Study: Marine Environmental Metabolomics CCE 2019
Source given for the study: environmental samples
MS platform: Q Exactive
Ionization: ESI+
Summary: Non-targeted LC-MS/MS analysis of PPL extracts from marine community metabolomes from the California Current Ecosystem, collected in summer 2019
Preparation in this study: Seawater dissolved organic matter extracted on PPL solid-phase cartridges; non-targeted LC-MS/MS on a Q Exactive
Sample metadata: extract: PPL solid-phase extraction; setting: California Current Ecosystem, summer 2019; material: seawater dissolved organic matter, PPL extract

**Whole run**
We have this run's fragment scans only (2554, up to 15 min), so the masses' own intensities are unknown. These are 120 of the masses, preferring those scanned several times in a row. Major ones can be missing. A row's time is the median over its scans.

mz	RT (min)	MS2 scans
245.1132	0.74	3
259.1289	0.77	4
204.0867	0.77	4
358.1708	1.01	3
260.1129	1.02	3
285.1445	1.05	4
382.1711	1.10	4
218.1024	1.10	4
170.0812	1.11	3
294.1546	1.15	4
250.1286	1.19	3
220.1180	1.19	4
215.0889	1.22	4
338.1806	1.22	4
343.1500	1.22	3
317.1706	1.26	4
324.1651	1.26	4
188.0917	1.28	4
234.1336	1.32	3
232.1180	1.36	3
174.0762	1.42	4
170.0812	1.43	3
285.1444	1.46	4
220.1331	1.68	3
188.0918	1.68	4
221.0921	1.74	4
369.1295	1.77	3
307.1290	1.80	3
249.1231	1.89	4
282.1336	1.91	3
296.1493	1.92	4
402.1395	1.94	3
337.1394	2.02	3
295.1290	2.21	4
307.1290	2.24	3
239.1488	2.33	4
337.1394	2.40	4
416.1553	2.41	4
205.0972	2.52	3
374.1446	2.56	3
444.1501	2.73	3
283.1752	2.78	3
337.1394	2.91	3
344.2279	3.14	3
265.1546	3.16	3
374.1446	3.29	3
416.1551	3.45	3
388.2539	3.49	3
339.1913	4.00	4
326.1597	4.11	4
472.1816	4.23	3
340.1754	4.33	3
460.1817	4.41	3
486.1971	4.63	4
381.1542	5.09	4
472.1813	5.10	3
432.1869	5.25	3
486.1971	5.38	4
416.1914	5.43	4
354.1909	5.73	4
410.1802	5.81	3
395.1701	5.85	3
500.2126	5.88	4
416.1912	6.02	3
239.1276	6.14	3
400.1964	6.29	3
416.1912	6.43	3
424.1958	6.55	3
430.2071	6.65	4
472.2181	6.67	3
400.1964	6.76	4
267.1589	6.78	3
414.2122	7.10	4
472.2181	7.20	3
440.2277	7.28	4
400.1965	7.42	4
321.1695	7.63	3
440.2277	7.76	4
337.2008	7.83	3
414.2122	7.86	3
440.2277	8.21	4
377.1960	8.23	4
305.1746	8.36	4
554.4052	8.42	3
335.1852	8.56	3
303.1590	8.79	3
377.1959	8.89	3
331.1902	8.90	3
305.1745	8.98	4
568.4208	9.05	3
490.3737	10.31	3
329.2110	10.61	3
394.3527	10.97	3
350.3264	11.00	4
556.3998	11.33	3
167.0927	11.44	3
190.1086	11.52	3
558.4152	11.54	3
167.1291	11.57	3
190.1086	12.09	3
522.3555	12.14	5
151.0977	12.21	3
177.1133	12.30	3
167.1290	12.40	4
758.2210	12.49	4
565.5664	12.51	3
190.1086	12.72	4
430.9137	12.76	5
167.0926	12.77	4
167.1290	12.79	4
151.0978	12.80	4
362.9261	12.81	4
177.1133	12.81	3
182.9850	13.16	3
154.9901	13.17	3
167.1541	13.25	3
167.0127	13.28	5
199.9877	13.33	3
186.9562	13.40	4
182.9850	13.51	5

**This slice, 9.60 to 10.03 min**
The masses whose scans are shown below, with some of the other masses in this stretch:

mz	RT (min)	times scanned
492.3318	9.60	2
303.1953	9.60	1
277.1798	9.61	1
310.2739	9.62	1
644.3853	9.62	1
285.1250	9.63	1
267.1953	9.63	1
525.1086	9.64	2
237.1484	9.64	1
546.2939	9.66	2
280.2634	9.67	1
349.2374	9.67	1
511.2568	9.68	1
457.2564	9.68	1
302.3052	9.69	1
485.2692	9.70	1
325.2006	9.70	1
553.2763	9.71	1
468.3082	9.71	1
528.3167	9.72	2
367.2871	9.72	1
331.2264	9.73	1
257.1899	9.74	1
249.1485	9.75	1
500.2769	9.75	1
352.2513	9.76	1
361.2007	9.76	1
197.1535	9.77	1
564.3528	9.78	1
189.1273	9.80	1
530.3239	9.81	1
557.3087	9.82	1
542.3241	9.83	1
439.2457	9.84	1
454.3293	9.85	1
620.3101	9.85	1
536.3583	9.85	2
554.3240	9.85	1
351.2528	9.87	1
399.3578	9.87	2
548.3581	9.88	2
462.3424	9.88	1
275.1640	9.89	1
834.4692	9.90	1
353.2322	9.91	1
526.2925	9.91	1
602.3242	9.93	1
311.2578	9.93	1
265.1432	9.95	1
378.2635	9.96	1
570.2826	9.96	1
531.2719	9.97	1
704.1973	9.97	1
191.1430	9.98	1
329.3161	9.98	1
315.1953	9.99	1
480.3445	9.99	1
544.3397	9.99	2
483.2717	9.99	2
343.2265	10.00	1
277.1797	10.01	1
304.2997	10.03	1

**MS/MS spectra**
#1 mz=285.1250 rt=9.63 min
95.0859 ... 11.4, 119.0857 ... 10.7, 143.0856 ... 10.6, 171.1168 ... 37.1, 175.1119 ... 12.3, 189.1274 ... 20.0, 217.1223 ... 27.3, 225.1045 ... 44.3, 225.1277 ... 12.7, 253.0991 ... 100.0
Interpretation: Best ion formula, uncertain: C15H22ClO3+.
Peak assignments:
  95.0859 C7H11+
  119.0857 C9H11+
  143.0856 C11H11+
  171.1168 C13H15+
  175.1119 C12H15O+
  189.1274 C13H17O+ (loss of C2H5ClO2)
  217.1223 C14H17O2+
  225.1045 C13H18ClO+ (loss of C2H4O2)
  253.0991 C14H18ClO2+ (loss of CH4O)

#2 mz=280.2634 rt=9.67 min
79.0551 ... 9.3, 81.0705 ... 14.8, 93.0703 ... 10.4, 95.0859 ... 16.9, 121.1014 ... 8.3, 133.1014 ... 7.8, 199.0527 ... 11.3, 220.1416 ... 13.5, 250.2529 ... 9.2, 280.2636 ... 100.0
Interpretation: A weak lead: FA 18:2 amide, C18H33NO, [M+H]+.
Peak assignments:
  79.0551 C6H7+
  81.0705 C6H9+
  93.0703 C7H9+
  95.0859 C7H11+
  121.1014 C9H13+
  250.2529 C17H32N+ (loss of CH2O)
  280.2636 precursor

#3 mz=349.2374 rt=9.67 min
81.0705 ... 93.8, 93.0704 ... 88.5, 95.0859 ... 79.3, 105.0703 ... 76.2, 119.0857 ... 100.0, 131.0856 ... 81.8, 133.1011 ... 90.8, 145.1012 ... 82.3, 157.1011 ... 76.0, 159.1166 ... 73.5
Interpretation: Likely formula C21H32O4 ([M+H]+, ion C21H33O4+).
Peak assignments:
  81.0705 C6H9+
  93.0704 C7H9+
  95.0859 C7H11+
  105.0703 C8H9+
  119.0857 C9H11+
  131.0856 C10H11+
  157.1011 C12H13+
  159.1166 C12H15+

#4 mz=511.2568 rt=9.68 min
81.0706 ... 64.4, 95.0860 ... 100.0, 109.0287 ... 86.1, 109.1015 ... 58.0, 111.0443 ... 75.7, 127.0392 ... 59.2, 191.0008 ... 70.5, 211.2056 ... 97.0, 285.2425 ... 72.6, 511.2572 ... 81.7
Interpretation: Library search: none. No confident formula. By mass alone: 127.0392 C6H7O3+, 111.0443 C6H7O2+, 109.1015 C8H13+, 109.0287 C6H5O2+, 95.0860 C7H11+, 81.0706 C6H9+.

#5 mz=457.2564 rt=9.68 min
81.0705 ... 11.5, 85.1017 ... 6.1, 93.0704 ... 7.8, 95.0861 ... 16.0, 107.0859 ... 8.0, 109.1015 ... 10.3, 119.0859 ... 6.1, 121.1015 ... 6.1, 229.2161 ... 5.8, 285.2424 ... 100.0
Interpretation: Likely the lipid LPG 14:0 (C20H41O9P, [M+H]+).
Peak assignments:
  81.0705 C6H9+
  85.1017 C6H13+
  93.0704 C7H9+
  95.0861 C7H11+
  107.0859 C8H11+
  109.1015 C8H13+
  119.0859 C9H11+
  121.1015 C9H13+
  229.2161 C14H29O2+
  285.2424 C17H33O3+

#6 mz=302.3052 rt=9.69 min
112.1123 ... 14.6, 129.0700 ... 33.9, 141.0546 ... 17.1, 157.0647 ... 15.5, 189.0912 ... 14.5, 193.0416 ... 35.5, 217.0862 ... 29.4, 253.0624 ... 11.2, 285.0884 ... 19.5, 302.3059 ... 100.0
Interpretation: The ion is C18H40NO2+.

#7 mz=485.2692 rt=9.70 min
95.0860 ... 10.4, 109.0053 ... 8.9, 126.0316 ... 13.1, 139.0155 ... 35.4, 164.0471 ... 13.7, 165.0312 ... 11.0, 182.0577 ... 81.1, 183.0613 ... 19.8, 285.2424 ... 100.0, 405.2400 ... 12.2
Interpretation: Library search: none. No confident formula. By mass alone: 95.0860 C7H11+.

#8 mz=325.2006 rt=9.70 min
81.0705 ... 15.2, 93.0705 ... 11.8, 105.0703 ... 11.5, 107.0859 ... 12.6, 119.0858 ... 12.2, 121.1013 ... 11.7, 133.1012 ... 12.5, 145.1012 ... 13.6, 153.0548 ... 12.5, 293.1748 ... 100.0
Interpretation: Likely formula C18H28O5 ([M+H]+, ion C18H29O5+).
Peak assignments:
  81.0705 C6H9+
  93.0705 C7H9+
  105.0703 C8H9+
  107.0859 C8H11+
  119.0858 C9H11+
  121.1013 C9H13+
  153.0548 C8H9O3+
  293.1748 C17H25O4+ (loss of CH4O)

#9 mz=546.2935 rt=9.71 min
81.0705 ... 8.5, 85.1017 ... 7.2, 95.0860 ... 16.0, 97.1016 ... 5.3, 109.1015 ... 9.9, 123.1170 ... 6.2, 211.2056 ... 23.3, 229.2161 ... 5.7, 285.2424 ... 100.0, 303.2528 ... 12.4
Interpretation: A weak lead: SQMG 14:0, C23H44O11S, [M+NH4]+.
Peak assignments:
  81.0705 C6H9+
  85.1017 C6H13+
  95.0860 C7H11+
  97.1016 C7H13+
  109.1015 C8H13+
  123.1170 C9H15+
  211.2056 C14H27O+
  229.2161 C14H29O2+
  285.2424 C17H33O3+

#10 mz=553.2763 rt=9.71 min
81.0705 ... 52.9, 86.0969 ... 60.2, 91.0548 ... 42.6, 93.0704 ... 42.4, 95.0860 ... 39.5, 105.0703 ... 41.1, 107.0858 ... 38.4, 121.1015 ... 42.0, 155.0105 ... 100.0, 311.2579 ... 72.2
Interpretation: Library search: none. No confident formula. By mass alone: 121.1015 C9H13+, 107.0858 C8H11+, 105.0703 C8H9+, 95.0860 C7H11+, 93.0704 C7H9+, 91.0548 C7H7+, 86.0969 C5H12N+, 81.0705 C6H9+. Possible markers: 91.0548 (benzyl or tropylium).

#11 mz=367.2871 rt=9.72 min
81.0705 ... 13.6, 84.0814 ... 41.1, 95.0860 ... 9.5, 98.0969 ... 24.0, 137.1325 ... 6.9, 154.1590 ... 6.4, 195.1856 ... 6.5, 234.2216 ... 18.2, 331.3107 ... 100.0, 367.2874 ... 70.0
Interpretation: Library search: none. No confident formula. Losses from the precursor: HCl to 331.3107. By mass alone: 137.1325 C10H17+, 98.0969 C6H12N+, 95.0860 C7H11+, 84.0814 C5H10N+, 81.0705 C6H9+. Possible markers: 84.0814 (lysine or pipecolate immonium).

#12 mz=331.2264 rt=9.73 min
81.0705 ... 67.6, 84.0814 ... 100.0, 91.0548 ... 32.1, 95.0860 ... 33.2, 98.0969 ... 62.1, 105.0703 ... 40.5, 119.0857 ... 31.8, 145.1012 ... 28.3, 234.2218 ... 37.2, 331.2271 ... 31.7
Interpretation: Comes out with scan 3, and the two masses fit one molecule, C21H32O4, as [M+H]+ there and [M+H-H2O]+ here. Without that clue: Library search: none. No confident formula. By mass alone: 119.0857 C9H11+, 105.0703 C8H9+, 98.0969 C6H12N+, 95.0860 C7H11+, 91.0548 C7H7+, 84.0814 C5H10N+, 81.0705 C6H9+. Possible markers: 91.0548 (benzyl or tropylium), 84.0814 (lysine or pipecolate immonium).

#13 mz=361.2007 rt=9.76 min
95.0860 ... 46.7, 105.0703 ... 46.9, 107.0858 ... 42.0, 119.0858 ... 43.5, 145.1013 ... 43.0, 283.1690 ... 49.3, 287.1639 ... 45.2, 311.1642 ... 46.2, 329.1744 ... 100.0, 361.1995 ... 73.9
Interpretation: The ion is C21H29O5+.
Peak assignments:
  95.0860 C7H11+
  105.0703 C8H9+
  107.0858 C8H11+
  119.0858 C9H11+
  361.1995 precursor

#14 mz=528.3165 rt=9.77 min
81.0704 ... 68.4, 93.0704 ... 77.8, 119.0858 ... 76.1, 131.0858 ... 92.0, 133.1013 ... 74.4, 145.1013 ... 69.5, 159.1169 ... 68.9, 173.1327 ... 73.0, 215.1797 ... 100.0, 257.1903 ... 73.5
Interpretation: Best ion formula, uncertain: C27H46NO9+.
Peak assignments:
  81.0704 C6H9+
  93.0704 C7H9+
  119.0858 C9H11+
  131.0858 C10H11+
  159.1169 C12H15+
  173.1327 C13H17+
  215.1797 C16H23+
  257.1903 C18H25O+

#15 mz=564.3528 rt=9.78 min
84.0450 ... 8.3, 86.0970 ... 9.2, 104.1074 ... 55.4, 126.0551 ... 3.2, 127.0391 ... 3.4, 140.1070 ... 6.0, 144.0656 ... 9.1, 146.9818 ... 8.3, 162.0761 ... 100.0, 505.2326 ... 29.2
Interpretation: Best ion formula, uncertain: C31H50NO8+. This scan alone may not settle the call.
Peak assignments:
  84.0450 C4H6NO+
  86.0970 C5H12N+
  104.1074 C5H14NO+
  140.1070 C8H14NO+
  144.0656 C6H10NO3+
  162.0761 C6H12NO4+

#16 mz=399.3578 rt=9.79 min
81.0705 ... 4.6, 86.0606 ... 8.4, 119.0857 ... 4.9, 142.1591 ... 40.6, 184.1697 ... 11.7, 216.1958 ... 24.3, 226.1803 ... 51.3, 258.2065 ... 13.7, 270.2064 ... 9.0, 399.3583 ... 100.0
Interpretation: Likely formula C23H46N2O3 ([M+H]+, ion C23H47N2O3+).
Peak assignments:
  81.0705 C6H9+
  86.0606 C4H8NO+
  119.0857 C9H11+
  142.1591 C9H20N+
  184.1697 C11H22NO+
  216.1958 C12H26NO2+
  226.1803 C13H24NO2+
  258.2065 C14H28NO3+
  270.2064 C15H28NO3+
  399.3583 precursor

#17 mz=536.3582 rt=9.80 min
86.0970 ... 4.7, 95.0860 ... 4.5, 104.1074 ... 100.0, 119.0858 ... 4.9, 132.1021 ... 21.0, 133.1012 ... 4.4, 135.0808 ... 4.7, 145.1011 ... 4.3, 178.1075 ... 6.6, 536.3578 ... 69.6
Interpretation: The ion is C30H50NO7+.
Peak assignments:
  86.0970 C5H12N+
  95.0860 C7H11+
  104.1074 C5H14NO+
  119.0858 C9H11+
  132.1021 C6H14NO2+
  135.0808 C9H11O+
  178.1075 C7H16NO4+
  536.3578 precursor

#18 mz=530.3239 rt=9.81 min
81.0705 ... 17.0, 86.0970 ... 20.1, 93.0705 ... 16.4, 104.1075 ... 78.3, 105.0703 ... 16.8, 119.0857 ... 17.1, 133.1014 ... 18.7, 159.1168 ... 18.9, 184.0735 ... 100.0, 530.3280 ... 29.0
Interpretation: Lipid: LPC 19:4 (C27H48NO7P, [M+H]+).
Peak assignments:
  81.0705 C6H9+
  86.0970 C5H12N+
  93.0705 C7H9+
  104.1075 C5H14NO+
  105.0703 C8H9+
  119.0857 C9H11+
  159.1168 C12H15+
  184.0735 C5H15NO4P+
  530.3280 precursor

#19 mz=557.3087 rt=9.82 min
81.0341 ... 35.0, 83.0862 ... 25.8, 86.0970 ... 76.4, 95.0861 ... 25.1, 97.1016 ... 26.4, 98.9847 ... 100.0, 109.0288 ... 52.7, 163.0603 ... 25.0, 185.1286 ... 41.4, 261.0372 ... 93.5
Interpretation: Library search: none. No confident formula. By mass alone: 109.0288 C6H5O2+, 97.1016 C7H13+, 95.0861 C7H11+, 86.0970 C5H12N+, 83.0862 C6H11+, 81.0341 C5H5O+. Possible markers: 86.0970 (leucine or isoleucine immonium).

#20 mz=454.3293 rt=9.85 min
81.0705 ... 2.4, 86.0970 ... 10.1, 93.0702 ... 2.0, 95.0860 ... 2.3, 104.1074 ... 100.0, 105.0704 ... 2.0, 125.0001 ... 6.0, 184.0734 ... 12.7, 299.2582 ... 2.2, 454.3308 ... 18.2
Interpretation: Likely the lipid LPC O-14:0 (C22H48NO6P, [M+H]+).
Peak assignments:
  86.0970 C5H12N+
  104.1074 C5H14NO+
  125.0001 C2H6O4P+
  184.0734 C5H15NO4P+
  454.3308 precursor

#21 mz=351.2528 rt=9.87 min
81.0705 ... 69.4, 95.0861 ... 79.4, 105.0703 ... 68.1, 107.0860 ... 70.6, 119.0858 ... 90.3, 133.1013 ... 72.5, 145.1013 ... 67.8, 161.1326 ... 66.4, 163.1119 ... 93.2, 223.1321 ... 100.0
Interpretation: Likely formula C21H34O4 ([M+H]+, ion C21H35O4+).
Peak assignments:
  81.0705 C6H9+
  95.0861 C7H11+
  105.0703 C8H9+
  107.0860 C8H11+
  119.0858 C9H11+
  161.1326 C12H17+
  163.1119 C11H15O+

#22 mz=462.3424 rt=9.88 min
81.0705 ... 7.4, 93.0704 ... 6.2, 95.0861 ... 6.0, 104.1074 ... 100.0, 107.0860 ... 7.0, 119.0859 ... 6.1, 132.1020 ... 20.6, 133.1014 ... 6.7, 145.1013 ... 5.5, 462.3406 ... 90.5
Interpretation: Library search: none. Candidate ion formulas, none certain: C24H48NO7+, score 0.84. If C24H48NO7+: fragment formulas: 119.0859 C9H11+, 107.0860 C8H11+, 95.0861 C7H11+, 93.0704 C7H9+, 81.0705 C6H9+.

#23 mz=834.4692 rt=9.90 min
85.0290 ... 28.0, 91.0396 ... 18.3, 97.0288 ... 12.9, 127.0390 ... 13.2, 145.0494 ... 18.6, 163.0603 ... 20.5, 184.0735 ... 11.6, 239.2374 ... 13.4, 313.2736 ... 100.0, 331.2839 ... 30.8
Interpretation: Likely formula C37H68O19 ([M+NH4]+, ion C37H72NO19+). Class: Glycerolipids.
Peak assignments:
  85.0290 C4H5O2+
  91.0396 C3H7O3+
  97.0288 C5H5O2+
  127.0390 C6H7O3+
  145.0494 C6H9O4+
  163.0603 C6H11O5+
  239.2374 C16H31O+

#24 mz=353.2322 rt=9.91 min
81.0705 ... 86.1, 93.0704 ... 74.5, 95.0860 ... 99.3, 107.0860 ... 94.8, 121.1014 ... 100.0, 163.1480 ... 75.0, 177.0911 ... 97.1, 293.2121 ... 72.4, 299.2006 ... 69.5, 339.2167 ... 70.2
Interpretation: The ion is C20H33O5+.
Peak assignments:
  81.0705 C6H9+
  93.0704 C7H9+
  95.0860 C7H11+
  107.0860 C8H11+
  121.1014 C9H13+
  163.1480 C12H19+
  177.0911 C11H13O2+
  293.2121 C18H29O3+ (loss of C2H4O2)
  299.2006 C20H27O2+ (loss of 3 H2O)
  339.2167 C19H31O5+ (loss of CH2)

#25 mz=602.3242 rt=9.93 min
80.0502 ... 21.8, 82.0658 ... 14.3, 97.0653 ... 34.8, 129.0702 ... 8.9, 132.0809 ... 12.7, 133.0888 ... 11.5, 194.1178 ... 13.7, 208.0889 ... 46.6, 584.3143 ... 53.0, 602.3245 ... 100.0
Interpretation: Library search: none. Candidate ion formulas, none certain: C38H45NNaO4+, score 0.10. By mass alone: 132.0809 C9H10N+, 129.0702 C10H9+, 97.0653 C6H9O+, 82.0658 C5H8N+, 80.0502 C5H6N+.

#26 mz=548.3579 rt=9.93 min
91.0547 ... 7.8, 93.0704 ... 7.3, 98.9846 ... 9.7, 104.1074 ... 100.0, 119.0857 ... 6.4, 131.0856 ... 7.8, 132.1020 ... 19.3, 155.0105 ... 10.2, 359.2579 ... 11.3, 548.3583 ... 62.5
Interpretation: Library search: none. No confident formula. By mass alone: 132.1020 C6H14NO2+, 131.0856 C10H11+, 119.0857 C9H11+, 104.1074 C5H14NO+, 93.0704 C7H9+, 91.0547 C7H7+. Possible markers: 104.1074 (choline).

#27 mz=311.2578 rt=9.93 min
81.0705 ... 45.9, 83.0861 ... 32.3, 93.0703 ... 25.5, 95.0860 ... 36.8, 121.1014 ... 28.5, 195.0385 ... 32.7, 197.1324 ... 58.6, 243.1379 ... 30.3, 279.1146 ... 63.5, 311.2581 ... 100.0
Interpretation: The ion is C19H35O3+. This scan alone may not settle the call.
Peak assignments:
  81.0705 C6H9+
  83.0861 C6H11+
  93.0703 C7H9+
  95.0860 C7H11+
  121.1014 C9H13+
  311.2581 precursor
Candidates for C19H34O3 [M+H]+, with the chance of each:
  S-Methoprene, COC(C)(C)CCCC(C)CC=CC(C)=CC(=O)OC(C)C, p=0.14
  none of these, p=0.86

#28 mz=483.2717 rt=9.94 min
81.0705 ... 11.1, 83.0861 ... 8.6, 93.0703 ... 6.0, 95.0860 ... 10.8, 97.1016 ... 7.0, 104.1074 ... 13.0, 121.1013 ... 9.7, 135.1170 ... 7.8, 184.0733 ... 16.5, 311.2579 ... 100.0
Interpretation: The ion is C22H44O9P+.

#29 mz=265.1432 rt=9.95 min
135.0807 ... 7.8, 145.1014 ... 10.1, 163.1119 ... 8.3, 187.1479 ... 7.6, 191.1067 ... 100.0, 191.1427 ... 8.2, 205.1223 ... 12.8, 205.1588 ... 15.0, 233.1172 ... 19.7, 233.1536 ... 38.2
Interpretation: Likely formula C15H20O4 ([M+H]+, ion C15H21O4+).
Peak assignments:
  135.0807 C9H11O+
  163.1119 C11H15O+
  187.1479 C14H19+ (loss of CH2O4)
  191.1067 C12H15O2+ (loss of C3H6O2)
  191.1427 C13H19O+ (loss of C2H2O3)
  205.1223 C13H17O2+ (loss of C2H4O2)
  233.1172 C14H17O3+ (loss of CH4O)

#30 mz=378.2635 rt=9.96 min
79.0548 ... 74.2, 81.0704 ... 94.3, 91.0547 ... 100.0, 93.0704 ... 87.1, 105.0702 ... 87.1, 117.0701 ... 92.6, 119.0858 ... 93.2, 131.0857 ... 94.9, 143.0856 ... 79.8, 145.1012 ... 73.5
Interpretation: The ion is C22H36NO4+.
Peak assignments:
  79.0548 C6H7+
  81.0704 C6H9+
  91.0547 C7H7+
  93.0704 C7H9+
  105.0702 C8H9+
  117.0701 C9H9+
  119.0858 C9H11+
  131.0857 C10H11+
  143.0856 C11H11+

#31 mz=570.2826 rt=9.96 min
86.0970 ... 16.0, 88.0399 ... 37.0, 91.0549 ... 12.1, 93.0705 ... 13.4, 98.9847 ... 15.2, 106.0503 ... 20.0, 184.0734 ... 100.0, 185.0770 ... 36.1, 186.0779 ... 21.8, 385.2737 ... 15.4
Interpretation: Likely the lipid LPS 22:6 (C28H44NO9P, [M+H]+).
Peak assignments:
  86.0970 C5H12N+
  88.0399 C3H6NO2+
  91.0549 C7H7+
  93.0705 C7H9+
  98.9847 H4O4P+
  106.0503 C3H8NO3+
  184.0734 C5H15NO4P+

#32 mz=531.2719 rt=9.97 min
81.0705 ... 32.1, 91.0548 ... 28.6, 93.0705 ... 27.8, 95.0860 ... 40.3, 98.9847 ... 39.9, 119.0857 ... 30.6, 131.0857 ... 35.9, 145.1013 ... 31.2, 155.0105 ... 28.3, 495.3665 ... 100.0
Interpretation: The ion is C26H44O9P+. Class: Glycerophospholipids.
Peak assignments:
  81.0705 C6H9+
  91.0548 C7H7+
  93.0705 C7H9+
  95.0860 C7H11+
  98.9847 H4O4P+
  119.0857 C9H11+
  131.0857 C10H11+
  155.0105 C3H8O5P+

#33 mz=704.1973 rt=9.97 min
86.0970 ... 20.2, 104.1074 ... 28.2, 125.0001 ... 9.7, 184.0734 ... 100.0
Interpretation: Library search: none. No confident formula. By mass alone: 104.1074 C5H14NO+, 86.0970 C5H12N+. Possible markers: 104.1074 (choline).

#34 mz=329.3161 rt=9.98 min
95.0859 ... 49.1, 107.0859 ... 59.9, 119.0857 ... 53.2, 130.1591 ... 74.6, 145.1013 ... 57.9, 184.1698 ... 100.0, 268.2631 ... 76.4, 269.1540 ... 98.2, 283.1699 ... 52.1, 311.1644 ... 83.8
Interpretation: Best ion formula, uncertain: C19H41N2O2+.

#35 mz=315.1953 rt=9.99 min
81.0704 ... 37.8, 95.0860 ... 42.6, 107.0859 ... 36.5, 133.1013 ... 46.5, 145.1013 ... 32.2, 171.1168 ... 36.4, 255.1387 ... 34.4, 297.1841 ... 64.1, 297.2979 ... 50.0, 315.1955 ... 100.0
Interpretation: The ion is C20H27O3+.
Peak assignments:
  81.0704 C6H9+
  95.0860 C7H11+
  107.0859 C8H11+
  171.1168 C13H15+
  255.1387 C17H19O2+ (loss of C3H8O)
  315.1955 precursor

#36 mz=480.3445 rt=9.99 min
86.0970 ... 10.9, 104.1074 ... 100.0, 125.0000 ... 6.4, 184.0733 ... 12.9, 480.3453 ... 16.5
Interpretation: Likely the lipid LPC O-16:1 (C24H50NO6P, [M+H]+).
Peak assignments:
  86.0970 C5H12N+
  104.1074 C5H14NO+
  125.0000 C2H6O4P+
  184.0733 C5H15NO4P+
  480.3453 precursor

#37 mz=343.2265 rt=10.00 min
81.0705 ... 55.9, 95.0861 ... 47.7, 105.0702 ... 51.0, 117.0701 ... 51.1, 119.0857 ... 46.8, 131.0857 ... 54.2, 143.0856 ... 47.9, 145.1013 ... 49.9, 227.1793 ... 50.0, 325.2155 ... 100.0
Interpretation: The ion is C22H31O3+.
Peak assignments:
  81.0705 C6H9+
  95.0861 C7H11+
  105.0702 C8H9+
  117.0701 C9H9+
  119.0857 C9H11+
  131.0857 C10H11+
  143.0856 C11H11+
  227.1793 C17H23+
Candidates for C22H32O4 [M+H-H2O]+, with the chance of each:
  Iloprost, CC#CCC(C)C(O)C=CC1C(O)CC2CC(=CCCCC(=O)O)CC21, p=0.08
  none of these, p=0.92

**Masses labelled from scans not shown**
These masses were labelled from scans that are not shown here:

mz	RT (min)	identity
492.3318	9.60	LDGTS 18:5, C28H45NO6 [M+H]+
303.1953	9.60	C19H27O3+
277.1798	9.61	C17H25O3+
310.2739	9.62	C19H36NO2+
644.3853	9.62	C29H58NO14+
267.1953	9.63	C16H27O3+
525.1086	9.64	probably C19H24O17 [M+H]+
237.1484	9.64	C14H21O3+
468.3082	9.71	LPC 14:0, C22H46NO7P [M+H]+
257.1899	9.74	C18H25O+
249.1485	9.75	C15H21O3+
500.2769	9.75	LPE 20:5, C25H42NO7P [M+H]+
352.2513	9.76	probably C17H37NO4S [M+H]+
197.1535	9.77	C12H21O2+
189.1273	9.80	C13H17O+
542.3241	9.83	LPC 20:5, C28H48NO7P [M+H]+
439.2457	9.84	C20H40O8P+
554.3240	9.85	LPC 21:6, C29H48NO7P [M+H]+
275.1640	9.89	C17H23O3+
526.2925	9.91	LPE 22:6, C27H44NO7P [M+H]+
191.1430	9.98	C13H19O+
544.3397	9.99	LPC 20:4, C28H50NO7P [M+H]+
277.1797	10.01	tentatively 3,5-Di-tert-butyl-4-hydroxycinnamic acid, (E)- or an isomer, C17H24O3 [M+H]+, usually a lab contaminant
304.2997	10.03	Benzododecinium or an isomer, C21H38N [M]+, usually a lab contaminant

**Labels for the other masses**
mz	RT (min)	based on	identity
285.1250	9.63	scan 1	tentatively C15H22ClO3+
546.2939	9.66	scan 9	tentatively SQMG 14:0, C23H44O11S [M+NH4]+
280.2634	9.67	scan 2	tentatively FA 18:2 amide, C18H33NO [M+H]+
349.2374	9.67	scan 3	probably C21H32O4 [M+H]+
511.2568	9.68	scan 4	unknown
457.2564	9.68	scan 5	likely LPG 14:0, C20H41O9P [M+H]+
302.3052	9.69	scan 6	probably C18H40NO2+
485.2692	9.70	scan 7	unknown
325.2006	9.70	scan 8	probably C18H28O5 [M+H]+
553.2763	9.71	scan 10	unknown
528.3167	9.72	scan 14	tentatively C27H46NO9+
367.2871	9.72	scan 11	unknown
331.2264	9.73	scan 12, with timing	probably [M+H-H2O]+ of the molecule that gives 349.2374 (C21H32O4)
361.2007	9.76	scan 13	C21H29O5+
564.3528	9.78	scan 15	tentatively C31H50NO8+
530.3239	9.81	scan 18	LPC 19:4, C27H48NO7P [M+H]+
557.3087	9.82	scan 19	unknown
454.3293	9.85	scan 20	likely LPC O-14:0, C22H48NO6P [M+H]+
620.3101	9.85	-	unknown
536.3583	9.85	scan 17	C30H50NO7+
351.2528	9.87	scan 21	probably C21H34O4 [M+H]+
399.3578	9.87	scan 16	probably C23H46N2O3 [M+H]+
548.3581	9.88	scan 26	unknown
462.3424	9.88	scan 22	unknown
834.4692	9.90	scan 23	probably C37H68O19 [M+NH4]+
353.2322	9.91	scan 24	C20H33O5+
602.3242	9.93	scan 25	unknown
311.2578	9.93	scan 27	probably C19H35O3+
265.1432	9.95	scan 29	probably C15H20O4 [M+H]+
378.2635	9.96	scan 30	C22H36NO4+
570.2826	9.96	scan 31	likely LPS 22:6, C28H44NO9P [M+H]+
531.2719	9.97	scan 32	C26H44O9P+
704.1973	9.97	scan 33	unknown
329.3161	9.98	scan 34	tentatively C19H41N2O2+
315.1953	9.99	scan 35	C20H27O3+
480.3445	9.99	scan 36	likely LPC O-16:1, C24H50NO6P [M+H]+
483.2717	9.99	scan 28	probably C22H44O9P+
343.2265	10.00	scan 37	C22H31O3+

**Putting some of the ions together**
- At 9.67 min, 2 masses probably come from one molecule, C21H32O4: 349.2374 [M+H]+ and 331.2264 [M+H-H2O]+.